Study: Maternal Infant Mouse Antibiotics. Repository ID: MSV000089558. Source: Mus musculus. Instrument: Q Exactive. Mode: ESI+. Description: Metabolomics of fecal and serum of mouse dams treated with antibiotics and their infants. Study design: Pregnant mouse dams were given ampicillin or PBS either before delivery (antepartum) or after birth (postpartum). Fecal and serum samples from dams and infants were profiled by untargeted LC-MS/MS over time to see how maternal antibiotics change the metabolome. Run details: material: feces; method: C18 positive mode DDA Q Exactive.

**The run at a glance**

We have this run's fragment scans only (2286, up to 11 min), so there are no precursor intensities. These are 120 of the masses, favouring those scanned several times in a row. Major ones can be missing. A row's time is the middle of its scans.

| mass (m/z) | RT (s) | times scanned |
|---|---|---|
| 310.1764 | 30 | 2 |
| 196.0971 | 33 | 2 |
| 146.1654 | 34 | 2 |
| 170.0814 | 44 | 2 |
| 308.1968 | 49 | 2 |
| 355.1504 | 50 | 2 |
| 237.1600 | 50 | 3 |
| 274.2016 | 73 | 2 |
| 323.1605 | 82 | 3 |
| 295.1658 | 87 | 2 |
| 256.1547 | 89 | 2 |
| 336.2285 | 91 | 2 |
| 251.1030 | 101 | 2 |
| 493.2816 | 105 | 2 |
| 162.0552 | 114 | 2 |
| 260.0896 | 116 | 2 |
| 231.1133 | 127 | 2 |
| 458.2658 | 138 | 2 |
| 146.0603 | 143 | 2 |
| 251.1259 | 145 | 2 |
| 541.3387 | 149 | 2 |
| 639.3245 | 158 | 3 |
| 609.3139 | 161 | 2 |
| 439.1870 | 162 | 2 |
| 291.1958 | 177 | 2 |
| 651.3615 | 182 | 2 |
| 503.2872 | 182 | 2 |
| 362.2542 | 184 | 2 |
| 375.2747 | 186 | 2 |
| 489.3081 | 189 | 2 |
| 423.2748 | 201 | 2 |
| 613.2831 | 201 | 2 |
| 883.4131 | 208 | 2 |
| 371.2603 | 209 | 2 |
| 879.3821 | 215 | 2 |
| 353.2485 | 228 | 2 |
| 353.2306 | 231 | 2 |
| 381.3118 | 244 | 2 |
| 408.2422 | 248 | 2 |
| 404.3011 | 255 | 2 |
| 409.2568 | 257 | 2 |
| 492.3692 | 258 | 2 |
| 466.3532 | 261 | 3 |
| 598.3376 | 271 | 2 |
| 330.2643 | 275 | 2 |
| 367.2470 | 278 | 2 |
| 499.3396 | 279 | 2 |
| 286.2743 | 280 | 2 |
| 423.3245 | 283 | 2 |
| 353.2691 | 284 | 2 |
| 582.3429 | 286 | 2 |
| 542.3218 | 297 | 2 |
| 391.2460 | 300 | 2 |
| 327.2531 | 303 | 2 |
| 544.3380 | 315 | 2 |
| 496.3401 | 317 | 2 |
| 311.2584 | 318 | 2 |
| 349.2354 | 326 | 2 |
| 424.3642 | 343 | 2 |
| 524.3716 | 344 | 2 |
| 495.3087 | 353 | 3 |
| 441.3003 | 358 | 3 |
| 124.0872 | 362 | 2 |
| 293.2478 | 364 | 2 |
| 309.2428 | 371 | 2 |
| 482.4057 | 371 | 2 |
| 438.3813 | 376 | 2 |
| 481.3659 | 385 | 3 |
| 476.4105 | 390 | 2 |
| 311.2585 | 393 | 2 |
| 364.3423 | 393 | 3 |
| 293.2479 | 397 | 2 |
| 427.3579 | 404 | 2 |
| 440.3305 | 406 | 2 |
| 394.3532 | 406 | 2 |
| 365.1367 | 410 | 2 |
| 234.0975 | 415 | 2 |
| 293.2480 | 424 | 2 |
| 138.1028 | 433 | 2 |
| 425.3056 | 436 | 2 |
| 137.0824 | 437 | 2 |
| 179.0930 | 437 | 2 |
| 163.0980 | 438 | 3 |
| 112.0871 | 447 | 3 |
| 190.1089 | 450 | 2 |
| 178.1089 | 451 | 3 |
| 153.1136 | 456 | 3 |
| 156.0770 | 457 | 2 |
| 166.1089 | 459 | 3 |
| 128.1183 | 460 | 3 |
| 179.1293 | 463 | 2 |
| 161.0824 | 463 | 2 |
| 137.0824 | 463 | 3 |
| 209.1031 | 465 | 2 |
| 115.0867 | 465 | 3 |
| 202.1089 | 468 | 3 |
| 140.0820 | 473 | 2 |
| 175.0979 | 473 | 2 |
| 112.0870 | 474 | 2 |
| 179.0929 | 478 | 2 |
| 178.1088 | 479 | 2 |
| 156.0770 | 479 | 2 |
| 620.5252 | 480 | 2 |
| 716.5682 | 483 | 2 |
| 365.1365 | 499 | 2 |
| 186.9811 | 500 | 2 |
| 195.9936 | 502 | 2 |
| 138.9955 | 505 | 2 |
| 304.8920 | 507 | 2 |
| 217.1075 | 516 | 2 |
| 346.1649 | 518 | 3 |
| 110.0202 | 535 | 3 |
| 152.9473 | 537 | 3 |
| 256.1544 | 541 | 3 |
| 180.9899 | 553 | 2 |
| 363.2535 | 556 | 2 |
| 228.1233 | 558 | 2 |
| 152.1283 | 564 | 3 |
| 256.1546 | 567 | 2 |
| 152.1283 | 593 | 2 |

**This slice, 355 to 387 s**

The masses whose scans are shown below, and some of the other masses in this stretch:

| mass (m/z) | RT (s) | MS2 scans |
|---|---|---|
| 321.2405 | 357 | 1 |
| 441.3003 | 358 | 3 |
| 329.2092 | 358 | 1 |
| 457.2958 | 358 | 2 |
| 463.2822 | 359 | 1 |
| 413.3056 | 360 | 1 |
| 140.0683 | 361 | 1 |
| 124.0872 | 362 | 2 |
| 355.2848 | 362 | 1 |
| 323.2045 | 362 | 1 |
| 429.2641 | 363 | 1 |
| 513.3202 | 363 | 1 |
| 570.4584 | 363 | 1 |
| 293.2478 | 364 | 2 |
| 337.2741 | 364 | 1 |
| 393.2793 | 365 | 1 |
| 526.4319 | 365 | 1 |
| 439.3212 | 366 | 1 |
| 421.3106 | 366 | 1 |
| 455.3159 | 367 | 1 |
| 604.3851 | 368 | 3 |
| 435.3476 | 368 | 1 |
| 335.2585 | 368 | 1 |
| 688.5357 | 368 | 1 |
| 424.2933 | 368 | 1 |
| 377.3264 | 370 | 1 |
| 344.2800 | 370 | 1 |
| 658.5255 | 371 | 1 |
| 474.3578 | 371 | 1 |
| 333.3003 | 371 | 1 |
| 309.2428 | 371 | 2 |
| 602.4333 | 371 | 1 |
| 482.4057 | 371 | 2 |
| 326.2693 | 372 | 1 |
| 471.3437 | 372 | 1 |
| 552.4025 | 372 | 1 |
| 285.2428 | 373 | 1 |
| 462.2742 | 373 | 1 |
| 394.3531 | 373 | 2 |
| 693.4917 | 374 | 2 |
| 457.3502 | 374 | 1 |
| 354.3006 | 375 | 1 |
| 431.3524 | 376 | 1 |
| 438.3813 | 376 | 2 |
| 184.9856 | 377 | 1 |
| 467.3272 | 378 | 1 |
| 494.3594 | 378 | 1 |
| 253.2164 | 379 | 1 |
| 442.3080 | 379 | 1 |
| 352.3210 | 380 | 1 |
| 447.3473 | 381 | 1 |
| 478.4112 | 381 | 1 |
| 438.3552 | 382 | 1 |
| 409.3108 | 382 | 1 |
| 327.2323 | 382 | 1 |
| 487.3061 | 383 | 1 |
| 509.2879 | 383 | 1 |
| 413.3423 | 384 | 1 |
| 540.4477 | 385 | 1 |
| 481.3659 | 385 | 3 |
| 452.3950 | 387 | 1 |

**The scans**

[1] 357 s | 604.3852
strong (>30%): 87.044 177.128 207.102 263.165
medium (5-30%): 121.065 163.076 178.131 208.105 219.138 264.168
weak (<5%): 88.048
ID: Assigned ions: 263.165 C16H23O3+, 207.102 C12H15O3+, 177.128 C12H17O+, 163.076 C10H11O2+, 121.065 C8H9O+, 87.044 C4H7O2+. [M+NH4]+ of C34H50O8, probably Cc1cc(CCC(=O)OCCOCCOCCOC(=O)CCc2cc(C)c(O)c(C(C)(C)C)c2)cc(C(C)(C)C)c1O. (p = 0.85). Class: Benzene and substituted derivatives.
Candidates for C34H50O8 [M+NH4]+, with the chance of each:
Cc1cc(CCC(=O)OCCOCCOCCOC(=O)CCc2cc(C)c(O)c(C(C)(C)C)c2)cc(C(C)(C)C)c1O (0.85)
not listed (0.15)

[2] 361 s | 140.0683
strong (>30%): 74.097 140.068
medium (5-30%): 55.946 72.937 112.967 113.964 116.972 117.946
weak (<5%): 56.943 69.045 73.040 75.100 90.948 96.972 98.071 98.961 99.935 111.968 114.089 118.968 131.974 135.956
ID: By mass alone: 73.040 C2H5N2O+, 69.045 C3H5N2+. No formula scored well. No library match.

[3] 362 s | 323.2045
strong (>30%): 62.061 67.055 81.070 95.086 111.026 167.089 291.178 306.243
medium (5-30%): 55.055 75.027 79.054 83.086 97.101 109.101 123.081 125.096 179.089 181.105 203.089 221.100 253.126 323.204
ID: Mass differences fit CH4O to 291.178. By mass alone: 95.086 C7H11+, 83.086 C6H11+, 81.070 C6H9+, 67.055 C5H7+, 62.061 C2H8NO+. No formula scored well. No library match.

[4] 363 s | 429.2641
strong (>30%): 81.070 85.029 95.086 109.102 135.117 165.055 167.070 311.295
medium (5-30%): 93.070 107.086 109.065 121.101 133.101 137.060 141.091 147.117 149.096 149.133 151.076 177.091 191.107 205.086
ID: Best ion formula, uncertain: C26H37O5+. The call may need more than this one scan. (p = 0.55)

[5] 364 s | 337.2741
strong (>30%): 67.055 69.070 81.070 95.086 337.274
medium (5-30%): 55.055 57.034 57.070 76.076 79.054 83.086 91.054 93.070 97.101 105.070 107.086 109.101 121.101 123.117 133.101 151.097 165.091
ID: Assigned ions: 95.086 C7H11+, 81.070 C6H9+. A weak lead: MG 18:2, C21H38O4, [M+H-H2O]+. (p = 0.70)

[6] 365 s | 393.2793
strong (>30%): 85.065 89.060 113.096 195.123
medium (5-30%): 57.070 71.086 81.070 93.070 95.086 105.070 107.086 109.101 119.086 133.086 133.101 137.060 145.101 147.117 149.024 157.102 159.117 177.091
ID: Best ion formula, uncertain: C27H37O2+. This scan alone may not settle the call. (p = 0.89).
Candidates for C27H36O2 [M+H]+, with the chance of each:
3-hydroxy-10'-apo-alpha-carotenal, CC(C=CC=O)=CC=CC=C(C)C=CC=C(C)C=CC1C(C)=CC(O)CC1(C)C (0.30)
not listed (0.70)

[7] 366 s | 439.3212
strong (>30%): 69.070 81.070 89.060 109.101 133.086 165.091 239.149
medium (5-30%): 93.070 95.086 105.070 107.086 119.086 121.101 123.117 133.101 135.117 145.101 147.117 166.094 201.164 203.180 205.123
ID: Assigned ions: 165.091 C10H13O2+, 109.101 C8H13+, 81.070 C6H9+, 69.070 C5H9+. Best ion formula, uncertain: C29H43O3+. (p = 0.83) Class: Prenol lipids.

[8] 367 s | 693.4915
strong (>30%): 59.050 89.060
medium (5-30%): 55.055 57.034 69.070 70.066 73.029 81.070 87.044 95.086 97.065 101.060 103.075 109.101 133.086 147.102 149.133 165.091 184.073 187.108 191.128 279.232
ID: By mass alone: 133.086 C6H13O3+, 103.075 C5H11O2+, 89.060 C4H9O2+, 81.070 C6H9+, 59.050 C3H7O+. Often a marker: 133.086 (polyethylene glycol unit), 89.060 (polyethylene glycol unit); isomers are possible. No formula scored well. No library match.

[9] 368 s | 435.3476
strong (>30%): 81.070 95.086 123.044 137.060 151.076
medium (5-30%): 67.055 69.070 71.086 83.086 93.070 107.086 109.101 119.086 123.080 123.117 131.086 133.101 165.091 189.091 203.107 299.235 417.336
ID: Mass differences fit H2O to 417.336. Peaks explained: 151.076 C9H11O2+, 137.060 C8H9O2+, 123.044 C7H7O2+, 109.101 C8H13+, 95.086 C7H11+, 81.070 C6H9+. Likely formula C27H46O4 ([M+H]+, ion C27H47O4+). (p = 0.82)

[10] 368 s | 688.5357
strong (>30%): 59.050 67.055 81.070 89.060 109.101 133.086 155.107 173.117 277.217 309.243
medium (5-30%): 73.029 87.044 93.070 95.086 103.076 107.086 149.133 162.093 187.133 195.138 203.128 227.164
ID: Tentative formulas, best first: C38H74NO9+, score 0.71. The first would be C38H73NO9 as [M+H]+. Under C38H74NO9+: fragments: 309.243 C19H33O3+, 277.217 C18H29O2+, 173.117 C9H17O3+, 109.101 C8H13+, 81.070 C6H9+, 59.050 C3H7O+. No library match.

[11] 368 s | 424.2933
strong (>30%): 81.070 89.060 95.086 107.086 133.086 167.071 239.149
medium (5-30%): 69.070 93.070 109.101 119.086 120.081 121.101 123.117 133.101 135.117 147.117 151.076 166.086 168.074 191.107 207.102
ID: By mass alone: 167.071 C9H11O3+, 133.086 C6H13O3+, 107.086 C8H11+, 89.060 C4H9O2+, 81.070 C6H9+. Often a marker: 133.086 (polyethylene glycol unit), 89.060 (polyethylene glycol unit); isomers are possible. No formula scored well. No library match.

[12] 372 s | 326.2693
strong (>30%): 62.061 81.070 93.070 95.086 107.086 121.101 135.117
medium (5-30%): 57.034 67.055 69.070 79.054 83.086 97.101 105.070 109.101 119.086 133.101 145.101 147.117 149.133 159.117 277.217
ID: Fragment formulas: 95.086 C7H11+, 81.070 C6H9+, 62.061 C2H8NO+. A weak lead: NAE 17:2;O, C19H35NO3, [M+H]+. (p = 0.52)

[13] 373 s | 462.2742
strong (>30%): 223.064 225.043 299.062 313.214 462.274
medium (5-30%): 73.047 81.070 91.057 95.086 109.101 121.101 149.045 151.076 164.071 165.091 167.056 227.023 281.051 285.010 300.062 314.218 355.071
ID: By mass alone: 151.076 C9H11O2+, 149.045 C5H9O5+, 109.101 C8H13+, 95.086 C7H11+, 81.070 C6H9+. No formula scored well. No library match.

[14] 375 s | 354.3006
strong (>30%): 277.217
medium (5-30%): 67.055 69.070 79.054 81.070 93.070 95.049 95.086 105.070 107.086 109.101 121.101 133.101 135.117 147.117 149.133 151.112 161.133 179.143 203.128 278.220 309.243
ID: Mass differences fit C2H7N to 309.243. Assigned ions: 309.243 C19H33O3+, 277.217 C18H29O2+, 81.070 C6H9+. Likely formula C21H36O3 ([M+NH4]+, ion C21H40NO3+). (p = 0.71).
Candidates for C21H36O3 [M+NH4]+, with the chance of each:
CCCCCc1ccc(CCCCCCCCCCCC(=O)O)o1 (in silico) (0.07)
propan-2-yl 9-(5-pentylfuran-2-yl)nonanoate, CCCCCc1ccc(CCCCCCCCC(=O)OC(C)C)o1 (0.07)
not listed (0.86)

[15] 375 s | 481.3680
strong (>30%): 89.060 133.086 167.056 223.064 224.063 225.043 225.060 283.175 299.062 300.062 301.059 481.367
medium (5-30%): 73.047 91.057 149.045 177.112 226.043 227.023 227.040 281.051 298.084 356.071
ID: By mass alone: 149.045 C5H9O5+, 133.086 C6H13O3+, 89.060 C4H9O2+. Often a marker: 133.086 (polyethylene glycol unit), 89.060 (polyethylene glycol unit); isomers are possible. No formula scored well. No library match.

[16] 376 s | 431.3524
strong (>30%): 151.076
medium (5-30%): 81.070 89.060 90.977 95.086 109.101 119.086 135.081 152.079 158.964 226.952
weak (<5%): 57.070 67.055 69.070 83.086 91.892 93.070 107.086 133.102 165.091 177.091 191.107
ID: Likely formula C28H46O3 ([M+H]+, ion C28H47O3+). (p = 0.73) Class: Prenol lipids.

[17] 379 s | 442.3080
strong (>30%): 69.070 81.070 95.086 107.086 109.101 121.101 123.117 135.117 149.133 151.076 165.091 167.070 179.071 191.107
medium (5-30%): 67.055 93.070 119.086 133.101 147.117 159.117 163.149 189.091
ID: By mass alone: 151.076 C9H11O2+, 135.117 C10H15+, 109.101 C8H13+, 95.086 C7H11+, 81.070 C6H9+. Tentative formulas, best first: C24H45NO4P+, score 0.18; C26H40N3O3+, score 0.10. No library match.

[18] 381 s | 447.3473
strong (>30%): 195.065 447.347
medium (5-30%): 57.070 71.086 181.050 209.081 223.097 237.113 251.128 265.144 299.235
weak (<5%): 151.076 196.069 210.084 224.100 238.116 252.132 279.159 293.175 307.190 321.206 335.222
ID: The ion is C28H47O4+. This scan alone may not settle the call. (p = 0.91)

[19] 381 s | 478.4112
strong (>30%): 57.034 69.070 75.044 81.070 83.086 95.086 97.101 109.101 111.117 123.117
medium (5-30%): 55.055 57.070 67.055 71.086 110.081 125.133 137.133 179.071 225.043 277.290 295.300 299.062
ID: Likely formula C26H52O6 ([M+NH4]+, ion C26H56NO6+). This ion alone may not settle the call. (p = 0.76)

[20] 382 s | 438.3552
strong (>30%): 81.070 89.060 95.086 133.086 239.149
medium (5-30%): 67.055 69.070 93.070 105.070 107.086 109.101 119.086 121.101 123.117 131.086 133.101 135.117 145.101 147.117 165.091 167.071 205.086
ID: By mass alone: 133.086 C6H13O3+, 109.101 C8H13+, 95.086 C7H11+, 89.060 C4H9O2+, 81.070 C6H9+. Often a marker: 133.086 (polyethylene glycol unit), 89.060 (polyethylene glycol unit); isomers are possible. No formula scored well. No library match.

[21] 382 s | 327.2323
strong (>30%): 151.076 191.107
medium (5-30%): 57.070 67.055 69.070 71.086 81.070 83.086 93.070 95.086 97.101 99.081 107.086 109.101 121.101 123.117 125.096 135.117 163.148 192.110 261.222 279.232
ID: Tentative formulas, best first: C22H31O2+, score 0.89. Under C22H31O2+: fragment formulas: 191.107 C12H15O2+, 151.076 C9H11O2+, 81.070 C6H9+. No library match. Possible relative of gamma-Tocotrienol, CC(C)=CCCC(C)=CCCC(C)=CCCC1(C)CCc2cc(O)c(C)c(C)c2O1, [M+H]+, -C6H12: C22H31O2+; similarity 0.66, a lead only.

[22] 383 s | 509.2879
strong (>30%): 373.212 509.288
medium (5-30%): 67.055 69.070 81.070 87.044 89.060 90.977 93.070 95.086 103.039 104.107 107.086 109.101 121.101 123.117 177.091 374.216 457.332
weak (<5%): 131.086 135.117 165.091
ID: The ion is C29H42NaO6+. This ion alone may not settle the call.

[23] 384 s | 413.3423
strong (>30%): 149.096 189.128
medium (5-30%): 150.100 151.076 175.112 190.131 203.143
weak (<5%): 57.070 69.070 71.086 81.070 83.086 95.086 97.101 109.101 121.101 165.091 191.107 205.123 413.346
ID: Likely formula C28H44O2 ([M+H]+, ion C28H45O2+). This scan alone may not settle the call. (p = 0.72).
Candidates for C28H44O2 [M+H]+, with the chance of each:
CC(C)=CCCC(C)CCCC(C)=CCCC1(C)CCc2cc(O)c(C)c(C)c2O1 (0.25)
CC(=CCCC1(C)CCc2c(C)c(O)cc(C)c2O1)CCC=C(C)CCCC(C)C (0.14)
C=CC(C(C)CCC=C(C)CCCC(C)C)C1(C)CCc2c(C)c(O)cc(C)c2O1 (0.03)
not listed (0.58)

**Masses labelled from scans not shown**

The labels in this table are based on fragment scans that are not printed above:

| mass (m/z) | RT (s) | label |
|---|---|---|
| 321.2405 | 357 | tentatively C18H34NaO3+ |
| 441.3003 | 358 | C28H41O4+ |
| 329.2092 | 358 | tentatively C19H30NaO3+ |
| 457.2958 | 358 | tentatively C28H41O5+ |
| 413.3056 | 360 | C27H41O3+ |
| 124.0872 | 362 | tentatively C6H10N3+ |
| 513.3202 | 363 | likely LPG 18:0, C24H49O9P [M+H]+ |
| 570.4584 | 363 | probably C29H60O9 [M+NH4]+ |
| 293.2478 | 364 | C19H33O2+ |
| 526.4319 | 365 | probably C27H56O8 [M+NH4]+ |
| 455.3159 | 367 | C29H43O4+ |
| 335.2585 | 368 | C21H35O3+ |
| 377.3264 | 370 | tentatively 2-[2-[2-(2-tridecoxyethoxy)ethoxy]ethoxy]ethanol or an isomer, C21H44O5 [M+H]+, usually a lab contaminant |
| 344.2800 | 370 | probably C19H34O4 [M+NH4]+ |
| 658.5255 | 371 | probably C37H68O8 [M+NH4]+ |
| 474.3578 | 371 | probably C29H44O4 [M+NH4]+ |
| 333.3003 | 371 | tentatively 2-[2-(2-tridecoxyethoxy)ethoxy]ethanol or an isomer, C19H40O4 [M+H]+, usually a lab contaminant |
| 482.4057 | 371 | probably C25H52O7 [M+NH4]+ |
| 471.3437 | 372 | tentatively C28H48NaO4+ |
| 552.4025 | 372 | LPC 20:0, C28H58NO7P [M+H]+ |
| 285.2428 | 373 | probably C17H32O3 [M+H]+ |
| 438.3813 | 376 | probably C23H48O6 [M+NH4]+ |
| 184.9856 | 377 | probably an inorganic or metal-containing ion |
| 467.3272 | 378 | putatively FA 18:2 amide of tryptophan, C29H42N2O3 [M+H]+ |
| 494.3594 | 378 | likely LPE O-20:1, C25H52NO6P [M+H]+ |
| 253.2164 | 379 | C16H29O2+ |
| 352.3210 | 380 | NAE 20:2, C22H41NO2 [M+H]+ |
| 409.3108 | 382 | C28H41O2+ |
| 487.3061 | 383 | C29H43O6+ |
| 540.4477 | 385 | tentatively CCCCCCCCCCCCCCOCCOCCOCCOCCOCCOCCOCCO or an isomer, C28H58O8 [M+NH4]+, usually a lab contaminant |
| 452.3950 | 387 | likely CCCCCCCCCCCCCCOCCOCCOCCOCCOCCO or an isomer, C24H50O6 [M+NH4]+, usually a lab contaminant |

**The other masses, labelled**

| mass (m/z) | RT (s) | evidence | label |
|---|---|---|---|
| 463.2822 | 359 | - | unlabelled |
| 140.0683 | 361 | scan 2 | unlabelled |
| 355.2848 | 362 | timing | probably [M+H]+ of the molecule that gives 337.2741 (tentatively MG 18:2) |
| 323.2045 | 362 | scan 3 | unlabelled |
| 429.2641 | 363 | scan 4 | tentatively C26H37O5+ |
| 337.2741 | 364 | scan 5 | tentatively MG 18:2, C21H38O4 [M+H-H2O]+ |
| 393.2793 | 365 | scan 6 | tentatively C27H37O2+ |
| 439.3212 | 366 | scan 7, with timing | probably [M+H-H2O]+ of the molecule that gives 474.3578 (C29H44O4) |
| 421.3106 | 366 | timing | probably [M+H-2H2O]+ of the molecule that gives 474.3578 (C29H44O4) |
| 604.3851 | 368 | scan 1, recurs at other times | likely Cc1cc(CCC(=O)OCCOCCOCCOC(=O)CCc2cc(C)c(O)c(C(C)(C)C)c2)cc(C(C)(C)C)c1O, C34H50O8 [M+NH4]+, usually a lab contaminant (perhaps background, or a peak's tail) |
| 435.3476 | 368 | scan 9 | probably C27H46O4 [M+H]+ |
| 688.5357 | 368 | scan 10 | unlabelled |
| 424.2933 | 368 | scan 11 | unlabelled |
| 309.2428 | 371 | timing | probably [M+H-H2O]+ of the molecule that gives 344.2800 (C19H34O4) |
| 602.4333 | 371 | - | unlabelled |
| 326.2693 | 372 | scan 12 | tentatively NAE 17:2;O, C19H35NO3 [M+H]+ |
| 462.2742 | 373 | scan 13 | unlabelled |
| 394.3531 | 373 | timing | probably [M+NH4]+ of the molecule that gives 377.3264 (C21H44O5), usually a lab contaminant |
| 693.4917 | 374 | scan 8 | unlabelled |
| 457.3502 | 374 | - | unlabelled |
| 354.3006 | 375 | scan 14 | probably C21H36O3 [M+NH4]+ |
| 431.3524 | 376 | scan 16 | probably C28H46O3 [M+H]+ |
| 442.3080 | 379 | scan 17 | unlabelled |
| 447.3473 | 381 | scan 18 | probably C28H47O4+ |
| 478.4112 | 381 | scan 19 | probably C26H52O6 [M+NH4]+ |
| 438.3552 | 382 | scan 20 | unlabelled |
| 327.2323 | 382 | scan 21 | unlabelled |
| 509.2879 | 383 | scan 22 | probably C29H42NaO6+ |
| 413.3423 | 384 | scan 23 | probably C28H44O2 [M+H]+ |
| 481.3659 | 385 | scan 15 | unlabelled |

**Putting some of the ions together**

- At 364 s, 2 masses probably come from one molecule, tentatively MG 18:2 (C21H38O4): 337.2741 [M+H-H2O]+ and 355.2848 [M+H]+.
- At 370 s, 2 masses probably come from one molecule, tentatively 2-[2-[2-(2-tridecoxyethoxy)ethoxy]ethoxy]ethanol or an isomer (C21H44O5), usually a lab contaminant: 377.3264 [M+H]+ and 394.3531 [M+NH4]+.
- At 370 s, 2 masses probably come from one molecule, C19H34O4: 344.2800 [M+NH4]+ and 309.2428 [M+H-H2O]+.
- At 371 s, 3 masses probably come from one molecule, C29H44O4: 474.3578 [M+NH4]+, 439.3212 [M+H-H2O]+ and 421.3106 [M+H-2H2O]+.